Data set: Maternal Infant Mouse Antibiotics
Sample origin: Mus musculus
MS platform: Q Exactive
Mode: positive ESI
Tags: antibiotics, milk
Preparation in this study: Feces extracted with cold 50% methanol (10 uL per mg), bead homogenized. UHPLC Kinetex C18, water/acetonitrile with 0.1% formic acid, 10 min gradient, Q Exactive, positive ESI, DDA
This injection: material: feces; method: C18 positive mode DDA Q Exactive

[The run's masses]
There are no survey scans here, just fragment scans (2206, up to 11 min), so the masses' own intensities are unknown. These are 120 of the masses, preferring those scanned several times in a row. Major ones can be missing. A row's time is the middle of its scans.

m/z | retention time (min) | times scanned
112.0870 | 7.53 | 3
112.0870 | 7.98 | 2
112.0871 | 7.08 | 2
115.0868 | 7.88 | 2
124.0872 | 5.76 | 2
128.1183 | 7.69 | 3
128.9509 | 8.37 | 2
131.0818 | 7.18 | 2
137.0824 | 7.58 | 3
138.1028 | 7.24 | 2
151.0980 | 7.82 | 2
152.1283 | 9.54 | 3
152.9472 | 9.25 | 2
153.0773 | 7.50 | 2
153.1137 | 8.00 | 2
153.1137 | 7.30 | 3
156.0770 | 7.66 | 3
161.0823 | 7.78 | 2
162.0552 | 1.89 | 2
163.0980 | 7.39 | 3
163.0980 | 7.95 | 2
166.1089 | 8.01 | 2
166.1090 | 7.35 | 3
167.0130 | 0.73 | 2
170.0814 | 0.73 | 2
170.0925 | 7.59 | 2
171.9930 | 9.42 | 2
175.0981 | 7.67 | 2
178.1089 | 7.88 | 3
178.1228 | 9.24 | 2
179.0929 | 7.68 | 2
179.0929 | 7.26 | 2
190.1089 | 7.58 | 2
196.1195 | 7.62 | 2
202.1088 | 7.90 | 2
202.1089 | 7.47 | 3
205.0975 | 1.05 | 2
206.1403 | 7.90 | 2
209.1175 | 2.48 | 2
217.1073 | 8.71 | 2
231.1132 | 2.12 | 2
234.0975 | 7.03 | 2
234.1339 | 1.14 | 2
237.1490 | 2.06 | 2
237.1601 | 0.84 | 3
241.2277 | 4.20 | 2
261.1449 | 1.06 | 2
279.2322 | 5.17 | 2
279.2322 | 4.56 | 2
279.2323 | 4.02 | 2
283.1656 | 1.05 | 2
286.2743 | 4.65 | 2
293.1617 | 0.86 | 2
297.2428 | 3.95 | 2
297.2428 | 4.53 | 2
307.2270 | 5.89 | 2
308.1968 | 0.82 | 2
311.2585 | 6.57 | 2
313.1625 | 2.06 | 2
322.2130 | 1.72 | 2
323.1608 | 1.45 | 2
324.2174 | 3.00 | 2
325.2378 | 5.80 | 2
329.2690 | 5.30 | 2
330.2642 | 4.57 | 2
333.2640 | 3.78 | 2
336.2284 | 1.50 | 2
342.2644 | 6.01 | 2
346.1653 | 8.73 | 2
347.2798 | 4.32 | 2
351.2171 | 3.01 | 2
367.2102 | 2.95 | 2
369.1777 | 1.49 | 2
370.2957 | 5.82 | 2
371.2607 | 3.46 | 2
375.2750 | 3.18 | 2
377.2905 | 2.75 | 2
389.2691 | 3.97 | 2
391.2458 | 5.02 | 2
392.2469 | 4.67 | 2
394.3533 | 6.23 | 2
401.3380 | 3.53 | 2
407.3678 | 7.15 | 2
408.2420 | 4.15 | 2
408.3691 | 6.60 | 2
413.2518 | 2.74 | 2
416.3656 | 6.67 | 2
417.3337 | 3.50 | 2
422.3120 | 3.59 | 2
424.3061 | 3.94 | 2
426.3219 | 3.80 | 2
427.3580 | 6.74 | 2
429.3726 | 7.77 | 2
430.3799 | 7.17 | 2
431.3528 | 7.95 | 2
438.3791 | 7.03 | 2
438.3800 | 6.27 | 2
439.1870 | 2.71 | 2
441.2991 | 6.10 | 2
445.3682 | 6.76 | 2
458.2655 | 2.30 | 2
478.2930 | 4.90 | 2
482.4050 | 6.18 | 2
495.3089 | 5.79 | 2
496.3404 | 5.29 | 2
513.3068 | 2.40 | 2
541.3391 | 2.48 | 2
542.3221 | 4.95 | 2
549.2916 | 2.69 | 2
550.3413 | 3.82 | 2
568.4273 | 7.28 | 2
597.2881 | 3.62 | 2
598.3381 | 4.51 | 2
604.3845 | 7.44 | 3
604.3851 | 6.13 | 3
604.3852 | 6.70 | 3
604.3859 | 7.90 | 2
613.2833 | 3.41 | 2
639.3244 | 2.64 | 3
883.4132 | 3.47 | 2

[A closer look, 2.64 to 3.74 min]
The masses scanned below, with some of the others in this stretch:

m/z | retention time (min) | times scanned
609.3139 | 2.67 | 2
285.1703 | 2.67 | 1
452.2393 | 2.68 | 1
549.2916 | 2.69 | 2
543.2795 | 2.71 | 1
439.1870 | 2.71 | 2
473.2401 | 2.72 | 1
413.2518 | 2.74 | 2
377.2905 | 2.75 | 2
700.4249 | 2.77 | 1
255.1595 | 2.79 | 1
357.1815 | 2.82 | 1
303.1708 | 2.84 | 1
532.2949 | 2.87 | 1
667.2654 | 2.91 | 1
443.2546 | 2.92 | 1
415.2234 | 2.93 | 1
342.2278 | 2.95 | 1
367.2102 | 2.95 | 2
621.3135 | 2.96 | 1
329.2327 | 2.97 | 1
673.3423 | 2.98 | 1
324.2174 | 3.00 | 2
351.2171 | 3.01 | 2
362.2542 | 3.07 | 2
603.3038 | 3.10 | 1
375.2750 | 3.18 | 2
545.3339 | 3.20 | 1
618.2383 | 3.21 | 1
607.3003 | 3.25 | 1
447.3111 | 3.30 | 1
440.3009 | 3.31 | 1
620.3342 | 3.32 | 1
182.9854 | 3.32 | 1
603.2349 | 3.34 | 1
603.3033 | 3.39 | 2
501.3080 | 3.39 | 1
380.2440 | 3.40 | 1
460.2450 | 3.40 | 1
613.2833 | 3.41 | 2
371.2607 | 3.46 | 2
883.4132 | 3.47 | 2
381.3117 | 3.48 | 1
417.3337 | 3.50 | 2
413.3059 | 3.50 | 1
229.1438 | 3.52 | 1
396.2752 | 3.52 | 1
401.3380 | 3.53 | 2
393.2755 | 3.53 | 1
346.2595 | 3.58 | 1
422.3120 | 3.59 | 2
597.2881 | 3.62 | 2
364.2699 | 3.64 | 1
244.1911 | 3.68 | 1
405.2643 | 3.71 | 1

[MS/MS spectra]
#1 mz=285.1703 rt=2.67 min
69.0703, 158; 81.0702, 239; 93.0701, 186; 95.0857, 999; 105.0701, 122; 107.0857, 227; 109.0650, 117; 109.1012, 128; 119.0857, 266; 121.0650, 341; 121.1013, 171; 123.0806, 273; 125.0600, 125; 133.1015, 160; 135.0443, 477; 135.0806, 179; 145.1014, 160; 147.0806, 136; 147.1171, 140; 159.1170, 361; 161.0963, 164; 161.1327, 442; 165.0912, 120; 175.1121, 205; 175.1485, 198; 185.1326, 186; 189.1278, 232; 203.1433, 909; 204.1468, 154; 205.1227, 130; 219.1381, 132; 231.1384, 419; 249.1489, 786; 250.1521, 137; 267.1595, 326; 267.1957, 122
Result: The ion is C15H25O5+. (p = 0.99).
Peaks: m/z 69.0703 C5H9+ | m/z 81.0702 C6H9+ | m/z 93.0701 C7H9+ (C8H16O5 lost) | m/z 95.0857 C7H11+ (C8H14O5 lost) | m/z 105.0701 C8H9+ (C7H16O5 lost) | m/z 107.0857 C8H11+ (C7H14O5 lost) | m/z 109.0650 C7H9O+ (C8H16O4 lost) | m/z 109.1012 C8H13+ (C7H12O5 lost) | m/z 119.0857 C9H11+ (C6H14O5 lost) | m/z 121.0650 C8H9O+ (C7H16O4 lost) | m/z 123.0806 C8H11O+ (C7H14O4 lost) | m/z 125.0600 C7H9O2+ (C8H16O3 lost) | m/z 133.1015 C10H13+ (C5H12O5 lost) | m/z 135.0443 C8H7O2+ | m/z 135.0806 C9H11O+ (C6H14O4 lost) | m/z 145.1014 C11H13+ | m/z 147.0806 C10H11O+ | m/z 147.1171 C11H15+ (C4H10O5 lost) | m/z 159.1170 C12H15+ | m/z 161.1327 C12H17+ (C3H8O5 lost) | m/z 165.0912 C10H13O2+ (C5H12O3 lost) | m/z 175.1121 C12H15O+ | m/z 175.1485 C13H19+ (C2H6O5 lost) | m/z 185.1326 C14H17+ | m/z 189.1278 C13H17O+ | m/z 203.1433 C14H19O+ | m/z 205.1227 C13H17O2+ | m/z 219.1381 C14H19O2+ | m/z 231.1384 C15H19O2+ (3 H2O lost) | m/z 249.1489 C15H21O3+ (2 H2O lost) | m/z 267.1595 C15H23O4+ (H2O lost)

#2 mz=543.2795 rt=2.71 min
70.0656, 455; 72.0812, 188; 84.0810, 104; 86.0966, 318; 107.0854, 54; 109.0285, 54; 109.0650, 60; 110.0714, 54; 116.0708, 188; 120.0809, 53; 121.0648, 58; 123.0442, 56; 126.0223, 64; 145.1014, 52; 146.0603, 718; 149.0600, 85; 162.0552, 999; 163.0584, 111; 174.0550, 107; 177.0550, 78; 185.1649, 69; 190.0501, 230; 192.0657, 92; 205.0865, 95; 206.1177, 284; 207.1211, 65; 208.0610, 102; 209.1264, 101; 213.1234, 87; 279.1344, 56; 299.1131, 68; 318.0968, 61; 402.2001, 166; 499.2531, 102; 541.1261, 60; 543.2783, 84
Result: Likely formula C26H40N4O7 ([M+Na]+, ion C26H40N4NaO7+). Another ion of the same compound would help confirm this. (p = 0.92).
Peaks: m/z 70.0656 C4H8N+ | m/z 72.0812 C4H10N+ | m/z 84.0810 C5H10N+ | m/z 86.0966 C5H12N+ | m/z 107.0854 C8H11+ | m/z 109.0285 C6H5O2+ | m/z 109.0650 C7H9O+ | m/z 110.0714 C5H8N3+ | m/z 116.0708 C5H10NO2+ | m/z 120.0809 C8H10N+ | m/z 121.0648 C8H9O+ | m/z 123.0442 C7H7O2+ | m/z 145.1014 C11H13+ | m/z 146.0603 C9H8NO+ | m/z 149.0600 C9H9O2+ | m/z 162.0552 C9H8NO2+ | m/z 174.0550 C10H8NO2+ | m/z 177.0550 C10H9O3+ | m/z 185.1649 C10H21N2O+ | m/z 190.0501 C10H8NO3+ | m/z 192.0657 C10H10NO3+ | m/z 205.0865 C12H13O3+ | m/z 206.1177 C12H16NO2+ | m/z 208.0610 C10H10NO4+ | m/z 209.1264 C9H18N2NaO2+ | m/z 213.1234 C10H17N2O3+ | m/z 279.1344 C14H19N2O4+ | m/z 299.1131 C14H19O7+ | m/z 318.0968 C16H16NO6+ | m/z 402.2001 C19H29N3NaO5+ (C7H11NO2 lost) | m/z 499.2531 C24H36N4NaO6+ (C2H4O lost) | m/z 543.2783 C26H40N4NaO7+ precursor

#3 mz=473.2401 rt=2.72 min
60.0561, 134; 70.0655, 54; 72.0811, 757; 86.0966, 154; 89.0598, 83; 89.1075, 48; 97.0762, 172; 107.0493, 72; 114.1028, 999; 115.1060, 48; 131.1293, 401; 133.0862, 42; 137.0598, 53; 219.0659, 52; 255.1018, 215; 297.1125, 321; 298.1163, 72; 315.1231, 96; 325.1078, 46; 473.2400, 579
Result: Likely formula C24H32N4O6 ([M+H]+, ion C24H33N4O6+). (p = 0.93).
Peaks: m/z 70.0655 C4H8N+ | m/z 72.0811 C4H10N+ | m/z 86.0966 C5H12N+ | m/z 89.1075 C4H13N2+ | m/z 97.0762 C5H9N2+ | m/z 107.0493 C7H7O+ | m/z 114.1028 C5H12N3+ | m/z 131.1293 C5H15N4+ | m/z 137.0598 C8H9O2+ | m/z 255.1018 C16H15O3+ | m/z 297.1125 C18H17O4+ (C6H16N4O2 lost) | m/z 315.1231 C18H19O5+ (C6H14N4O lost) | m/z 325.1078 C19H17O5+ (C5H16N4O lost) | m/z 473.2400 C24H33N4O6+ precursor

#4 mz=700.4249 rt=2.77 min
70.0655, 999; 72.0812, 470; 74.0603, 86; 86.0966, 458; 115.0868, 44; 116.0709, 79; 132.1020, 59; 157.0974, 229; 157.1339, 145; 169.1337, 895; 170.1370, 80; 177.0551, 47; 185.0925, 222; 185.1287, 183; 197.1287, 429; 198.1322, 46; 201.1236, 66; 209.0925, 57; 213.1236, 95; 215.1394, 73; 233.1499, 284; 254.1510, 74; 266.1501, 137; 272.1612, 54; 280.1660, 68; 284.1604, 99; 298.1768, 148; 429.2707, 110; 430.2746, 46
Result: Likely formula C32H57N7O10 ([M+H]+, ion C32H58N7O10+). (p = 0.98).
Peaks: m/z 70.0655 C4H8N+ | m/z 72.0812 C4H10N+ | m/z 74.0603 C3H8NO+ | m/z 86.0966 C5H12N+ | m/z 115.0868 C5H11N2O+ | m/z 116.0709 C5H10NO2+ | m/z 132.1020 C6H14NO2+ | m/z 157.0974 C7H13N2O2+ | m/z 157.1339 C8H17N2O+ | m/z 169.1337 C9H17N2O+ | m/z 177.0551 C10H9O3+ | m/z 185.0925 C8H13N2O3+ | m/z 185.1287 C9H17N2O2+ | m/z 197.1287 C10H17N2O2+ | m/z 201.1236 C9H17N2O3+ | m/z 209.0925 C10H13N2O3+ | m/z 213.1236 C10H17N2O3+ | m/z 215.1394 C10H19N2O3+ | m/z 233.1499 C10H21N2O4+ | m/z 254.1510 C12H20N3O3+ | m/z 266.1501 C13H20N3O3+ | m/z 272.1612 C12H22N3O4+ | m/z 280.1660 C14H22N3O3+ | m/z 284.1604 C13H22N3O4+ | m/z 298.1768 C14H24N3O4+

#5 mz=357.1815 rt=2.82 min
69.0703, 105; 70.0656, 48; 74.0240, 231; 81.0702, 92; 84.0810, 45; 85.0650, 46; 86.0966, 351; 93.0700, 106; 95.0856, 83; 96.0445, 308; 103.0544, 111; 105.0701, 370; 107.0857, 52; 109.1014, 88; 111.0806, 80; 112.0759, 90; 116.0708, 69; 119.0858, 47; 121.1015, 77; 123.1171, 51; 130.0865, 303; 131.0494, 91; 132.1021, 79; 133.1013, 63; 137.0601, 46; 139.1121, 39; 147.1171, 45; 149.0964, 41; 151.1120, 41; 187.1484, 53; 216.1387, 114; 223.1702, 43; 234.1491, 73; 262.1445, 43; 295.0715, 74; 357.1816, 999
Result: C20H25N2O4+ fits the precursor's mass; [M+H]+ of C20H24N2O4. Structure not assigned.
Peaks: m/z 69.0703 C5H9+ | m/z 70.0656 C4H8N+ | m/z 74.0240 C2H4NO2+ | m/z 81.0702 C6H9+ | m/z 84.0810 C5H10N+ | m/z 85.0650 C5H9O+ | m/z 86.0966 C5H12N+ | m/z 93.0700 C7H9+ | m/z 95.0856 C7H11+ | m/z 96.0445 C5H6NO+ | m/z 103.0544 C8H7+ | m/z 105.0701 C8H9+ | m/z 107.0857 C8H11+ | m/z 109.1014 C8H13+ | m/z 111.0806 C7H11O+ | m/z 112.0759 C6H10NO+ | m/z 116.0708 C5H10NO2+ | m/z 119.0858 C9H11+ | m/z 123.1171 C9H15+ | m/z 130.0865 C6H12NO2+ | m/z 131.0494 C9H7O+ | m/z 132.1021 C6H14NO2+ | m/z 133.1013 C10H13+ | m/z 137.0601 C8H9O2+ | m/z 139.1121 C9H15O+ | m/z 147.1171 C11H15+ | m/z 149.0964 C10H13O+ | m/z 151.1120 C10H15O+ | m/z 187.1484 C14H19+ (C6H6N2O4 lost) | m/z 216.1387 C14H18NO+ (C6H7NO3 lost) | m/z 234.1491 C14H20NO2+ (C6H5NO2 lost) | m/z 262.1445 C15H20NO3+ (C5H5NO lost) | m/z 357.1816 C20H25N2O4+ precursor

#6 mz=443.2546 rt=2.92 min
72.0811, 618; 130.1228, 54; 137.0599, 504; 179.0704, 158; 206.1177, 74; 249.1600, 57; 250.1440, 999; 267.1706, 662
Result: Ion formula probably C25H35N2O5+. (p = 0.82).
Peaks: m/z 72.0811 C4H10N+ | m/z 130.1228 C7H16NO+ | m/z 137.0599 C8H9O2+ | m/z 179.0704 C10H11O3+ | m/z 206.1177 C12H16NO2+ | m/z 249.1600 C14H21N2O2+ (C11H14O3 lost) | m/z 250.1440 C14H20NO3+ (C11H15NO2 lost) | m/z 267.1706 C14H23N2O3+ (C11H12O2 lost)

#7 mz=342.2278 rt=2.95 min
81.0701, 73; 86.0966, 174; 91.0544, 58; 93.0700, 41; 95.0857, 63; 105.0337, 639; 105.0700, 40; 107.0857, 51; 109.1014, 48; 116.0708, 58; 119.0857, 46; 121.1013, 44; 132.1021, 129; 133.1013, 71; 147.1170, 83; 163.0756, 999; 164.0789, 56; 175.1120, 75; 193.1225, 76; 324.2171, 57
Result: Likely formula C18H31NO5 ([M+H]+, ion C18H32NO5+). (p = 0.96). Likely class: Carboxylic acids and derivatives.
Peaks: m/z 81.0701 C6H9+ | m/z 86.0966 C5H12N+ | m/z 91.0544 C7H7+ | m/z 93.0700 C7H9+ | m/z 95.0857 C7H11+ | m/z 105.0337 C7H5O+ | m/z 105.0700 C8H9+ | m/z 107.0857 C8H11+ | m/z 109.1014 C8H13+ | m/z 116.0708 C5H10NO2+ | m/z 119.0857 C9H11+ | m/z 132.1021 C6H14NO2+ | m/z 133.1013 C10H13+ | m/z 147.1170 C11H15+ (C7H17NO5 lost) | m/z 163.0756 C10H11O2+ | m/z 175.1120 C12H15O+ | m/z 193.1225 C12H17O2+ (C6H15NO3 lost) | m/z 324.2171 C18H30NO4+ (H2O lost)

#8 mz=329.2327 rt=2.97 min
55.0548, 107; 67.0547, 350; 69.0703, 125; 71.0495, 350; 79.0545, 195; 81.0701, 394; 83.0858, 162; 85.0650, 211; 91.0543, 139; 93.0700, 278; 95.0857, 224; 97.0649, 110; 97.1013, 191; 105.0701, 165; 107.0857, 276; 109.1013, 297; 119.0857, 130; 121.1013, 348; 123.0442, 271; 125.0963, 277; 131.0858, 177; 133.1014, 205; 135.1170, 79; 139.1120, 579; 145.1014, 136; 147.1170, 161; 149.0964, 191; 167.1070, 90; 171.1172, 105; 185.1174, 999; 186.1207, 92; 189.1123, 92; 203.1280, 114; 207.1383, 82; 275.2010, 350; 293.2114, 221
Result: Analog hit: FA 18:2;O | [M+H]+ | delta +31.9898 | +O2. That gives C18H32O5 ([M+H]+). The formula is firmer than the structure.
Peaks: m/z 55.0548 C4H7+ | m/z 67.0547 C5H7+ | m/z 69.0703 C5H9+ | m/z 71.0495 C4H7O+ | m/z 79.0545 C6H7+ | m/z 81.0701 C6H9+ | m/z 83.0858 C6H11+ | m/z 85.0650 C5H9O+ | m/z 91.0543 C7H7+ | m/z 93.0700 C7H9+ | m/z 95.0857 C7H11+ | m/z 97.0649 C6H9O+ | m/z 97.1013 C7H13+ | m/z 105.0701 C8H9+ | m/z 107.0857 C8H11+ | m/z 109.1013 C8H13+ | m/z 119.0857 C9H11+ | m/z 123.0442 C7H7O2+ | m/z 125.0963 C8H13O+ | m/z 131.0858 C10H11+ | m/z 133.1014 C10H13+ | m/z 135.1170 C10H15+ (C8H18O5 lost) | m/z 139.1120 C9H15O+ (C9H18O4 lost) | m/z 145.1014 C11H13+ | m/z 147.1170 C11H15+ | m/z 167.1070 C10H15O2+ (C8H18O3 lost) | m/z 185.1174 C10H17O3+ (C8H16O2 lost) | m/z 189.1123 C9H17O4+ (C9H16O lost) | m/z 275.2010 C18H27O2+ (3 H2O lost) | m/z 293.2114 C18H29O3+ (2 H2O lost)

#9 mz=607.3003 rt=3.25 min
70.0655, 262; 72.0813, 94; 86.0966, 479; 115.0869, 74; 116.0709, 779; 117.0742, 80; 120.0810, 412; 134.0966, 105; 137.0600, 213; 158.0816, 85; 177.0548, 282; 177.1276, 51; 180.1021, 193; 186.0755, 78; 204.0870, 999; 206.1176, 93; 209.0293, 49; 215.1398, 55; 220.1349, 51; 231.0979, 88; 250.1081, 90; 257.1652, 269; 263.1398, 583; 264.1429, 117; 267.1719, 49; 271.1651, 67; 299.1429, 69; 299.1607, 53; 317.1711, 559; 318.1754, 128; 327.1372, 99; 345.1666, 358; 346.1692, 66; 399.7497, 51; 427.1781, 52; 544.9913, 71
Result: By mass alone: 158.0816 C7H12NO3+, 137.0600 C8H9O2+, 134.0966 C9H12N+, 120.0810 C8H10N+, 116.0709 C5H10NO2+, 115.0869 C5H11N2O+, 86.0966 C5H12N+, 72.0813 C4H10N+, 70.0655 C4H8N+. Possible markers: 120.0810 (phenylalanine immonium), 86.0966 (leucine or isoleucine immonium), 70.0655 (proline immonium).

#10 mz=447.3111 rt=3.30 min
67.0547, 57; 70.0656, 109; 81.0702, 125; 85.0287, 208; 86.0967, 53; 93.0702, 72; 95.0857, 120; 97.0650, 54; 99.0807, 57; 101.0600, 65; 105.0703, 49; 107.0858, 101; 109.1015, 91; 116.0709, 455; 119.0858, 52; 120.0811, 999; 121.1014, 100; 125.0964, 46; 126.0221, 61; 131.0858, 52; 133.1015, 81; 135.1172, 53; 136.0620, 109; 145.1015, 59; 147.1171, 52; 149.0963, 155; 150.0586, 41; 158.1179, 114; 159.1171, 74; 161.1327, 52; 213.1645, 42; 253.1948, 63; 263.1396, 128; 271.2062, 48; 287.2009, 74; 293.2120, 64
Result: By mass alone: 161.1327 C12H17+, 159.1171 C12H15+, 158.1179 C8H16NO2+, 149.0963 C10H13O+, 147.1171 C11H15+, 145.1015 C11H13+, 136.0620 C5H6N5+, 135.1172 C10H15+, 133.1015 C10H13+, 131.0858 C10H11+, 120.0811 C8H10N+, 119.0858 C9H11+, 116.0709 C5H10NO2+, 109.1015 C8H13+, 107.0858 C8H11+, 101.0600 C5H9O2+, 99.0807 C6H11O+, 97.0650 C6H9O+, 95.0857 C7H11+, 93.0702 C7H9+, 86.0967 C5H12N+, 85.0287 C4H5O2+, 81.0702 C6H9+, 70.0656 C4H8N+, 67.0547 C5H7+. Possible markers: 120.0811 (phenylalanine immonium).

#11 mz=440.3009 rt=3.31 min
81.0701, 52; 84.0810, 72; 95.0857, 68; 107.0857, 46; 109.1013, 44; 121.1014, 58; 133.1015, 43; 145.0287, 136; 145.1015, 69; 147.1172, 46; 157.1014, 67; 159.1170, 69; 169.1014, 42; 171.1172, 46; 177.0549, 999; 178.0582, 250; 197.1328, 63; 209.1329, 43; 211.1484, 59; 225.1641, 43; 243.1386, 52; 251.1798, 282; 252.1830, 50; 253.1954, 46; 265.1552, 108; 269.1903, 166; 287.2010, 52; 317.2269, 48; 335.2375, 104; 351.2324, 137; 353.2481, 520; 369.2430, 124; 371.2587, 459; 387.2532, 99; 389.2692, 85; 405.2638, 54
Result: The ion is C24H42NO6+. This scan alone may not settle the call.

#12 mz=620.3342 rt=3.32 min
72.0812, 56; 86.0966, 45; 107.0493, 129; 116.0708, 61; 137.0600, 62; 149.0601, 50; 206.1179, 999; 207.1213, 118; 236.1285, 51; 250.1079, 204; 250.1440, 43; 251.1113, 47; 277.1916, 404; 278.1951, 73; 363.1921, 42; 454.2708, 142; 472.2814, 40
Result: Ion formula probably C35H46N3O7+. This scan alone may not settle the call. (p = 0.71).
Peaks: m/z 72.0812 C4H10N+ | m/z 86.0966 C5H12N+ | m/z 107.0493 C7H7O+ | m/z 116.0708 C5H10NO2+ | m/z 137.0600 C8H9O2+ | m/z 149.0601 C9H9O2+ | m/z 206.1179 C12H16NO2+ | m/z 236.1285 C13H18NO3+ | m/z 250.1079 C13H16NO4+ | m/z 250.1440 C14H20NO3+ | m/z 277.1916 C16H25N2O2+ | m/z 363.1921 C19H27N2O5+ | m/z 454.2708 C26H36N3O4+ (C9H10O3 lost) | m/z 472.2814 C26H38N3O5+ (C9H8O2 lost)

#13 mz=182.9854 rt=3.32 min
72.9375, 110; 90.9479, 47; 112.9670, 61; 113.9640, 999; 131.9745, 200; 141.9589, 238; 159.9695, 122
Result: Reads as inorganic or metal-containing ion. (p = 0.80)

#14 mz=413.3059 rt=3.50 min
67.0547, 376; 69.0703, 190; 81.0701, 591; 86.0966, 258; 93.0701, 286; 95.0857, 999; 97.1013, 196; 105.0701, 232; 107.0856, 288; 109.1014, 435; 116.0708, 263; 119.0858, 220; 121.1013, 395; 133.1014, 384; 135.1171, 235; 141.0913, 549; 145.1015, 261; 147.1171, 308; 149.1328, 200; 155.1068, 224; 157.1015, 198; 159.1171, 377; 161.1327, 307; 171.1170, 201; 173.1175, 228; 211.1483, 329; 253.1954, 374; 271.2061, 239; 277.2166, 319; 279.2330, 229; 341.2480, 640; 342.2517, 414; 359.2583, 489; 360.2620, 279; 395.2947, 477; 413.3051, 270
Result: The ion is best explained as C27H41O3+.
Peaks: m/z 67.0547 C5H7+ | m/z 69.0703 C5H9+ | m/z 81.0701 C6H9+ | m/z 93.0701 C7H9+ | m/z 95.0857 C7H11+ | m/z 97.1013 C7H13+ | m/z 105.0701 C8H9+ | m/z 107.0856 C8H11+ | m/z 109.1014 C8H13+ | m/z 119.0858 C9H11+ | m/z 133.1014 C10H13+ | m/z 135.1171 C10H15+ | m/z 141.0913 C8H13O2+ | m/z 145.1015 C11H13+ | m/z 147.1171 C11H15+ | m/z 149.1328 C11H17+ | m/z 155.1068 C9H15O2+ | m/z 157.1015 C12H13+ | m/z 159.1171 C12H15+ | m/z 161.1327 C12H17+ | m/z 171.1170 C13H15+ | m/z 173.1175 C9H17O3+ | m/z 211.1483 C16H19+ | m/z 253.1954 C19H25+ (C8H16O3 lost) | m/z 271.2061 C19H27O+ (C8H14O2 lost) | m/z 277.2166 C18H29O2+ (C9H12O lost) | m/z 279.2330 C18H31O2+ (C9H10O lost) | m/z 341.2480 C23H33O2+ (C4H8O lost) | m/z 359.2583 C23H35O3+ (C4H6 lost) | m/z 395.2947 C27H39O2+ (H2O lost) | m/z 413.3051 C27H41O3+ precursor

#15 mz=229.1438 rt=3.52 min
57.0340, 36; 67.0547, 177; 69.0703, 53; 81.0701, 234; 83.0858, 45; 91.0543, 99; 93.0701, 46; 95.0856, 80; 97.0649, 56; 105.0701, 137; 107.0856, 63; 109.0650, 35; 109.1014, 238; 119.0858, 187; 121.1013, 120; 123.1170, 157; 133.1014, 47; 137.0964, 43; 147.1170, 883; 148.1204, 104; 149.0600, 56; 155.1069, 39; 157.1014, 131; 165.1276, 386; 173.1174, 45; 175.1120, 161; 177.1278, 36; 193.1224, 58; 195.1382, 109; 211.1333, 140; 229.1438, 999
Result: The ion is C12H21O4+. (p = 1.00).
Peaks: m/z 57.0340 C3H5O+ (C9H16O3 lost) | m/z 67.0547 C5H7+ (C7H14O4 lost) | m/z 69.0703 C5H9+ (C7H12O4 lost) | m/z 81.0701 C6H9+ (C6H12O4 lost) | m/z 83.0858 C6H11+ (C6H10O4 lost) | m/z 91.0543 C7H7+ | m/z 93.0701 C7H9+ (C5H12O4 lost) | m/z 95.0856 C7H11+ (C5H10O4 lost) | m/z 97.0649 C6H9O+ (C6H12O3 lost) | m/z 105.0701 C8H9+ | m/z 107.0856 C8H11+ (C4H10O4 lost) | m/z 109.0650 C7H9O+ (C5H12O3 lost) | m/z 109.1014 C8H13+ (C4H8O4 lost) | m/z 119.0858 C9H11+ | m/z 123.1170 C9H15+ (C3H6O4 lost) | m/z 133.1014 C10H13+ | m/z 137.0964 C9H13O+ (C3H8O3 lost) | m/z 147.1170 C11H15+ | m/z 149.0600 C9H9O2+ | m/z 155.1069 C9H15O2+ (C3H6O2 lost) | m/z 157.1014 C12H13+ | m/z 165.1276 C11H17O+ (CH2O2 + H2O lost) | m/z 173.1174 C9H17O3+ (C3H4O lost) | m/z 175.1120 C12H15O+ (3 H2O lost) | m/z 193.1224 C12H17O2+ (2 H2O lost) | m/z 211.1333 C12H19O3+ (H2O lost) | m/z 229.1438 C12H21O4+ precursor

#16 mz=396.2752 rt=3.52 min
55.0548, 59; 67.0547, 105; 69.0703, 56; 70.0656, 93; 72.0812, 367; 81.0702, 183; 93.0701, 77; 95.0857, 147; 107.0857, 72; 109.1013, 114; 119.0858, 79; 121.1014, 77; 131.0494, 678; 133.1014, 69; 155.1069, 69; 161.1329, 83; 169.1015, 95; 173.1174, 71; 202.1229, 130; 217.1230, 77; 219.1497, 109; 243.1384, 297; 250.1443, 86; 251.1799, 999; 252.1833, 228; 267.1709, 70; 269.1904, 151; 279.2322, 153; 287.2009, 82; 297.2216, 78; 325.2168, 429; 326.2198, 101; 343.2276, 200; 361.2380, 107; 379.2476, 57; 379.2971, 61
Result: The ion is C22H38NO5+. (p = 0.99).
Peaks: m/z 55.0548 C4H7+ | m/z 67.0547 C5H7+ | m/z 69.0703 C5H9+ | m/z 81.0702 C6H9+ | m/z 93.0701 C7H9+ | m/z 95.0857 C7H11+ | m/z 107.0857 C8H11+ | m/z 109.1013 C8H13+ | m/z 119.0858 C9H11+ | m/z 131.0494 C9H7O+ | m/z 133.1014 C10H13+ | m/z 155.1069 C9H15O2+ | m/z 161.1329 C12H17+ | m/z 169.1015 C13H13+ | m/z 173.1174 C9H17O3+ | m/z 202.1229 C13H16NO+ | m/z 217.1230 C14H17O2+ | m/z 250.1443 C14H20NO3+ (C8H18O2 lost) | m/z 251.1799 C19H23+ | m/z 269.1904 C19H25O+ | m/z 279.2322 C18H31O2+ (C4H7NO3 lost) | m/z 287.2009 C19H27O2+ | m/z 297.2216 C21H29O+ | m/z 325.2168 C22H29O2+ | m/z 343.2276 C22H31O3+ (2 H2O + NH3 lost) | m/z 361.2380 C22H33O4+ (H2O + NH3 lost) | m/z 379.2476 C22H35O5+ (NH3 lost)

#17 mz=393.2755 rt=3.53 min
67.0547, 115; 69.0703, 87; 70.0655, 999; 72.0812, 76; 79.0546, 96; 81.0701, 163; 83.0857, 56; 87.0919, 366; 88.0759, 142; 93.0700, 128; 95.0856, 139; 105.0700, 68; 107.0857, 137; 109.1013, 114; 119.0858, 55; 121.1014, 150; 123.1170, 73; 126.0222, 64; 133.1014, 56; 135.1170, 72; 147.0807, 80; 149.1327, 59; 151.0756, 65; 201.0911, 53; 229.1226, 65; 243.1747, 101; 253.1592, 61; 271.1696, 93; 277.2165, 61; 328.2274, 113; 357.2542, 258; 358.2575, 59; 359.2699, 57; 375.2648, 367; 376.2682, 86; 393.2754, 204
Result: Likely formula C22H36N2O4 ([M+H]+, ion C22H37N2O4+). (p = 0.82).
Peaks: m/z 67.0547 C5H7+ | m/z 69.0703 C5H9+ | m/z 70.0655 C4H8N+ | m/z 72.0812 C4H10N+ | m/z 79.0546 C6H7+ | m/z 81.0701 C6H9+ | m/z 83.0857 C6H11+ | m/z 87.0919 C4H11N2+ | m/z 88.0759 C4H10NO+ | m/z 93.0700 C7H9+ | m/z 95.0856 C7H11+ | m/z 105.0700 C8H9+ | m/z 107.0857 C8H11+ | m/z 109.1013 C8H13+ | m/z 119.0858 C9H11+ | m/z 123.1170 C9H15+ | m/z 133.1014 C10H13+ | m/z 135.1170 C10H15+ | m/z 147.0807 C10H11O+ | m/z 149.1327 C11H17+ | m/z 151.0756 C9H11O2+ | m/z 201.0911 C13H13O2+ | m/z 243.1747 C17H23O+ (C5H14N2O3 lost) | m/z 277.2165 C18H29O2+ (C4H8N2O2 lost) | m/z 328.2274 C21H30NO2+ | m/z 357.2542 C22H33N2O2+ (2 H2O lost) | m/z 375.2648 C22H35N2O3+ (H2O lost) | m/z 393.2754 C22H37N2O4+ precursor

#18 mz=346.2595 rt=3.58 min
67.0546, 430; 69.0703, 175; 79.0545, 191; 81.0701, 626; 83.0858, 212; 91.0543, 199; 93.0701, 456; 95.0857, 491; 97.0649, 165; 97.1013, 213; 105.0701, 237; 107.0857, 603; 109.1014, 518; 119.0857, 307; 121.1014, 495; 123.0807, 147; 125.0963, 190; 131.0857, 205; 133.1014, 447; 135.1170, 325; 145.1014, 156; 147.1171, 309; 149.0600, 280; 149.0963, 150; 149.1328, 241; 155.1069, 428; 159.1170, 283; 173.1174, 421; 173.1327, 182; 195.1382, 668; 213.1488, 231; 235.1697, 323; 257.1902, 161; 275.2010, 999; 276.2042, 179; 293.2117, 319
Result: Likely formula C18H32O5 ([M+NH4]+, ion C18H36NO5+). (p = 0.97).
Peaks: m/z 67.0546 C5H7+ | m/z 69.0703 C5H9+ | m/z 79.0545 C6H7+ | m/z 81.0701 C6H9+ | m/z 83.0858 C6H11+ | m/z 91.0543 C7H7+ | m/z 93.0701 C7H9+ | m/z 95.0857 C7H11+ | m/z 97.0649 C6H9O+ | m/z 97.1013 C7H13+ | m/z 105.0701 C8H9+ | m/z 107.0857 C8H11+ | m/z 109.1014 C8H13+ | m/z 119.0857 C9H11+ | m/z 123.0807 C8H11O+ | m/z 125.0963 C8H13O+ | m/z 131.0857 C10H11+ | m/z 133.1014 C10H13+ | m/z 135.1170 C10H15+ | m/z 145.1014 C11H13+ | m/z 147.1171 C11H15+ | m/z 149.0600 C9H9O2+ | m/z 149.0963 C10H13O+ | m/z 149.1328 C11H17+ | m/z 155.1069 C9H15O2+ (C9H21NO3 lost) | m/z 159.1170 C12H15+ | m/z 173.1174 C9H17O3+ (C9H19NO2 lost) | m/z 173.1327 C13H17+ | m/z 213.1488 C12H21O3+ (C6H15NO2 lost) | m/z 235.1697 C15H23O2+ | m/z 257.1902 C18H25O+ | m/z 275.2010 C18H27O2+ | m/z 293.2117 C18H29O3+ (2 H2O + NH3 lost)

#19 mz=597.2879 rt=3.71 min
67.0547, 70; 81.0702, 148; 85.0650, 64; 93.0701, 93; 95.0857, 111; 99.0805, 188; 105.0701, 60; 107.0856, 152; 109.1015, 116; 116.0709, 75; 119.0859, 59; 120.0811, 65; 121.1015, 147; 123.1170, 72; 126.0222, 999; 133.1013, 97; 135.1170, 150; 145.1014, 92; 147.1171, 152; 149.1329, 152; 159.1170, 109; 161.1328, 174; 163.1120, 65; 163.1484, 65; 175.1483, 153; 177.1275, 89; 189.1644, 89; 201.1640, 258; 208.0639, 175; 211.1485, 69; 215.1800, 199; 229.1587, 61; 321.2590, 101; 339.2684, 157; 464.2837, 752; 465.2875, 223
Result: [M+NH4]+ of C26H45NO9S2; probably Taurochenodeoxycholic acid 3-sulfate, CC(CCC(=O)NCCS(=O)(=O)O)C1CCC2C3C(O)CC4CC(OS(=O)(=O)O)CCC4(C)C3CCC12C or a near isomer. (p = 0.88). Likely class: Steroids and steroid derivatives.
Peaks: m/z 67.0547 C5H7+ | m/z 81.0702 C6H9+ | m/z 85.0650 C5H9O+ | m/z 93.0701 C7H9+ | m/z 95.0857 C7H11+ | m/z 99.0805 C6H11O+ | m/z 105.0701 C8H9+ | m/z 107.0856 C8H11+ | m/z 109.1015 C8H13+ | m/z 116.0709 C5H10NO2+ | m/z 119.0859 C9H11+ | m/z 120.0811 C8H10N+ | m/z 123.1170 C9H15+ | m/z 126.0222 C2H8NO3S+ | m/z 133.1013 C10H13+ | m/z 135.1170 C10H15+ | m/z 145.1014 C11H13+ | m/z 147.1171 C11H15+ | m/z 149.1329 C11H17+ | m/z 159.1170 C12H15+ | m/z 161.1328 C12H17+ | m/z 163.1120 C11H15O+ | m/z 163.1484 C12H19+ | m/z 175.1483 C13H19+ | m/z 177.1275 C12H17O+ | m/z 189.1644 C14H21+ | m/z 201.1640 C15H21+ | m/z 208.0639 C7H14NO4S+ | m/z 211.1485 C16H19+ | m/z 215.1800 C16H23+ | m/z 229.1587 C16H21O+ | m/z 321.2590 C24H33+ | m/z 339.2684 C24H35O+
Chance of each structure for C26H45NO9S2 [M+NH4]+: Taurochenodeoxycholic acid 3-sulfate, CC(CCC(=O)NCCS(=O)(=O)O)C1CCC2C3C(O)CC4CC(OS(=O)(=O)O)CCC4(C)C3CCC12C 0.37 | Taurochenodeoxycholic acid 7-sulfate, CC(CCC(=O)NCCS(=O)(=O)O)C1CCC2C3C(OS(=O)(=O)O)CC4CC(O)CCC4(C)C3CCC12C 0.12 | taurodeoxycholic acid 3-sulfate, CC(CCC(=O)NCCS(=O)(=O)O)C1CCC2C3CCC4CC(OS(=O)(=O)O)CCC4(C)C3CC(O)C12C 0.09 | not listed 0.42

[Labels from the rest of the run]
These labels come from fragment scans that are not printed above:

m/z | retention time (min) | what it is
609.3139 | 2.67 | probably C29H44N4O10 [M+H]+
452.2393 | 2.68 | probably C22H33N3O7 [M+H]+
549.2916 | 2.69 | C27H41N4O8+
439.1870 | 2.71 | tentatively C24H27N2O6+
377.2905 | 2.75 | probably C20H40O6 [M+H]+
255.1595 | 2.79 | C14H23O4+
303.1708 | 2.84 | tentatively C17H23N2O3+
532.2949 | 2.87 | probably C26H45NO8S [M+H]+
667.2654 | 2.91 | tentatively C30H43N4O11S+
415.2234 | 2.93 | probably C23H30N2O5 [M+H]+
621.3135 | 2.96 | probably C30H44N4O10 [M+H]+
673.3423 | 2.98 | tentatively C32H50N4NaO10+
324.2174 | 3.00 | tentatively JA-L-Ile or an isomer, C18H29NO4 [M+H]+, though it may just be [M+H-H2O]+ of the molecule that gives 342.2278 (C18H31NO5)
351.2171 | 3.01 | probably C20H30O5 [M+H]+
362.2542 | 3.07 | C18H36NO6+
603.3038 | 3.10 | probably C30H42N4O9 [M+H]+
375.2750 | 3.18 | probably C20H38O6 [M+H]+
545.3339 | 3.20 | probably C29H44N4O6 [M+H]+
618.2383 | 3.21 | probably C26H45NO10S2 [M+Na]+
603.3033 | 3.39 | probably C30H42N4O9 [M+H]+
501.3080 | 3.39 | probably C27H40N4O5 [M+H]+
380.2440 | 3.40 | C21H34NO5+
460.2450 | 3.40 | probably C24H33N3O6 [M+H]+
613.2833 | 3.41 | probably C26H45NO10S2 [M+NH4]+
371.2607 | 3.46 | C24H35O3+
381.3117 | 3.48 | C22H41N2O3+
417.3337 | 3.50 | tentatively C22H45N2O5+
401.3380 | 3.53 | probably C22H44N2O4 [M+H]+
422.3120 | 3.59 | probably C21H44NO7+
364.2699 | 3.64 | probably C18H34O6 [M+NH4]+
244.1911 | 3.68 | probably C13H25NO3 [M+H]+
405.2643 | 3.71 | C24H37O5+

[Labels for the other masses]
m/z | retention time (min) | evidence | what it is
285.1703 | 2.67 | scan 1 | C15H25O5+
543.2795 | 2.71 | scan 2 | probably C26H40N4O7 [M+Na]+
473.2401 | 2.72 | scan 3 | probably C24H32N4O6 [M+H]+
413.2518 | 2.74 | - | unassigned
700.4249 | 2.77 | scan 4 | probably C32H57N7O10 [M+H]+
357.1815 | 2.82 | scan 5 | probably C20H24N2O4 [M+H]+
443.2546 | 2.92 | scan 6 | tentatively C25H35N2O5+
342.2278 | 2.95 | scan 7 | probably C18H31NO5 [M+H]+
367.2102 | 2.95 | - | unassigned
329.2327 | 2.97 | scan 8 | probably C18H32O5 [M+H]+
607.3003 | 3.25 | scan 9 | unassigned
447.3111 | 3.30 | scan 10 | unassigned
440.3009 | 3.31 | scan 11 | probably C24H42NO6+
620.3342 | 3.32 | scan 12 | tentatively C35H46N3O7+
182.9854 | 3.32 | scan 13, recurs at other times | probably an inorganic or metal-containing ion (perhaps background, or a peak's tail)
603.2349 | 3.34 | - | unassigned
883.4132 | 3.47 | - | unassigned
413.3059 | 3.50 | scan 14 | C27H41O3+
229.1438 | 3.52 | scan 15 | C12H21O4+
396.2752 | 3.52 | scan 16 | C22H38NO5+
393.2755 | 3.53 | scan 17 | probably C22H36N2O4 [M+H]+
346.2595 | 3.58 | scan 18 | probably C18H32O5 [M+NH4]+
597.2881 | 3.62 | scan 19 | likely Taurochenodeoxycholic acid 3-sulfate or an isomer, C26H45NO9S2 [M+NH4]+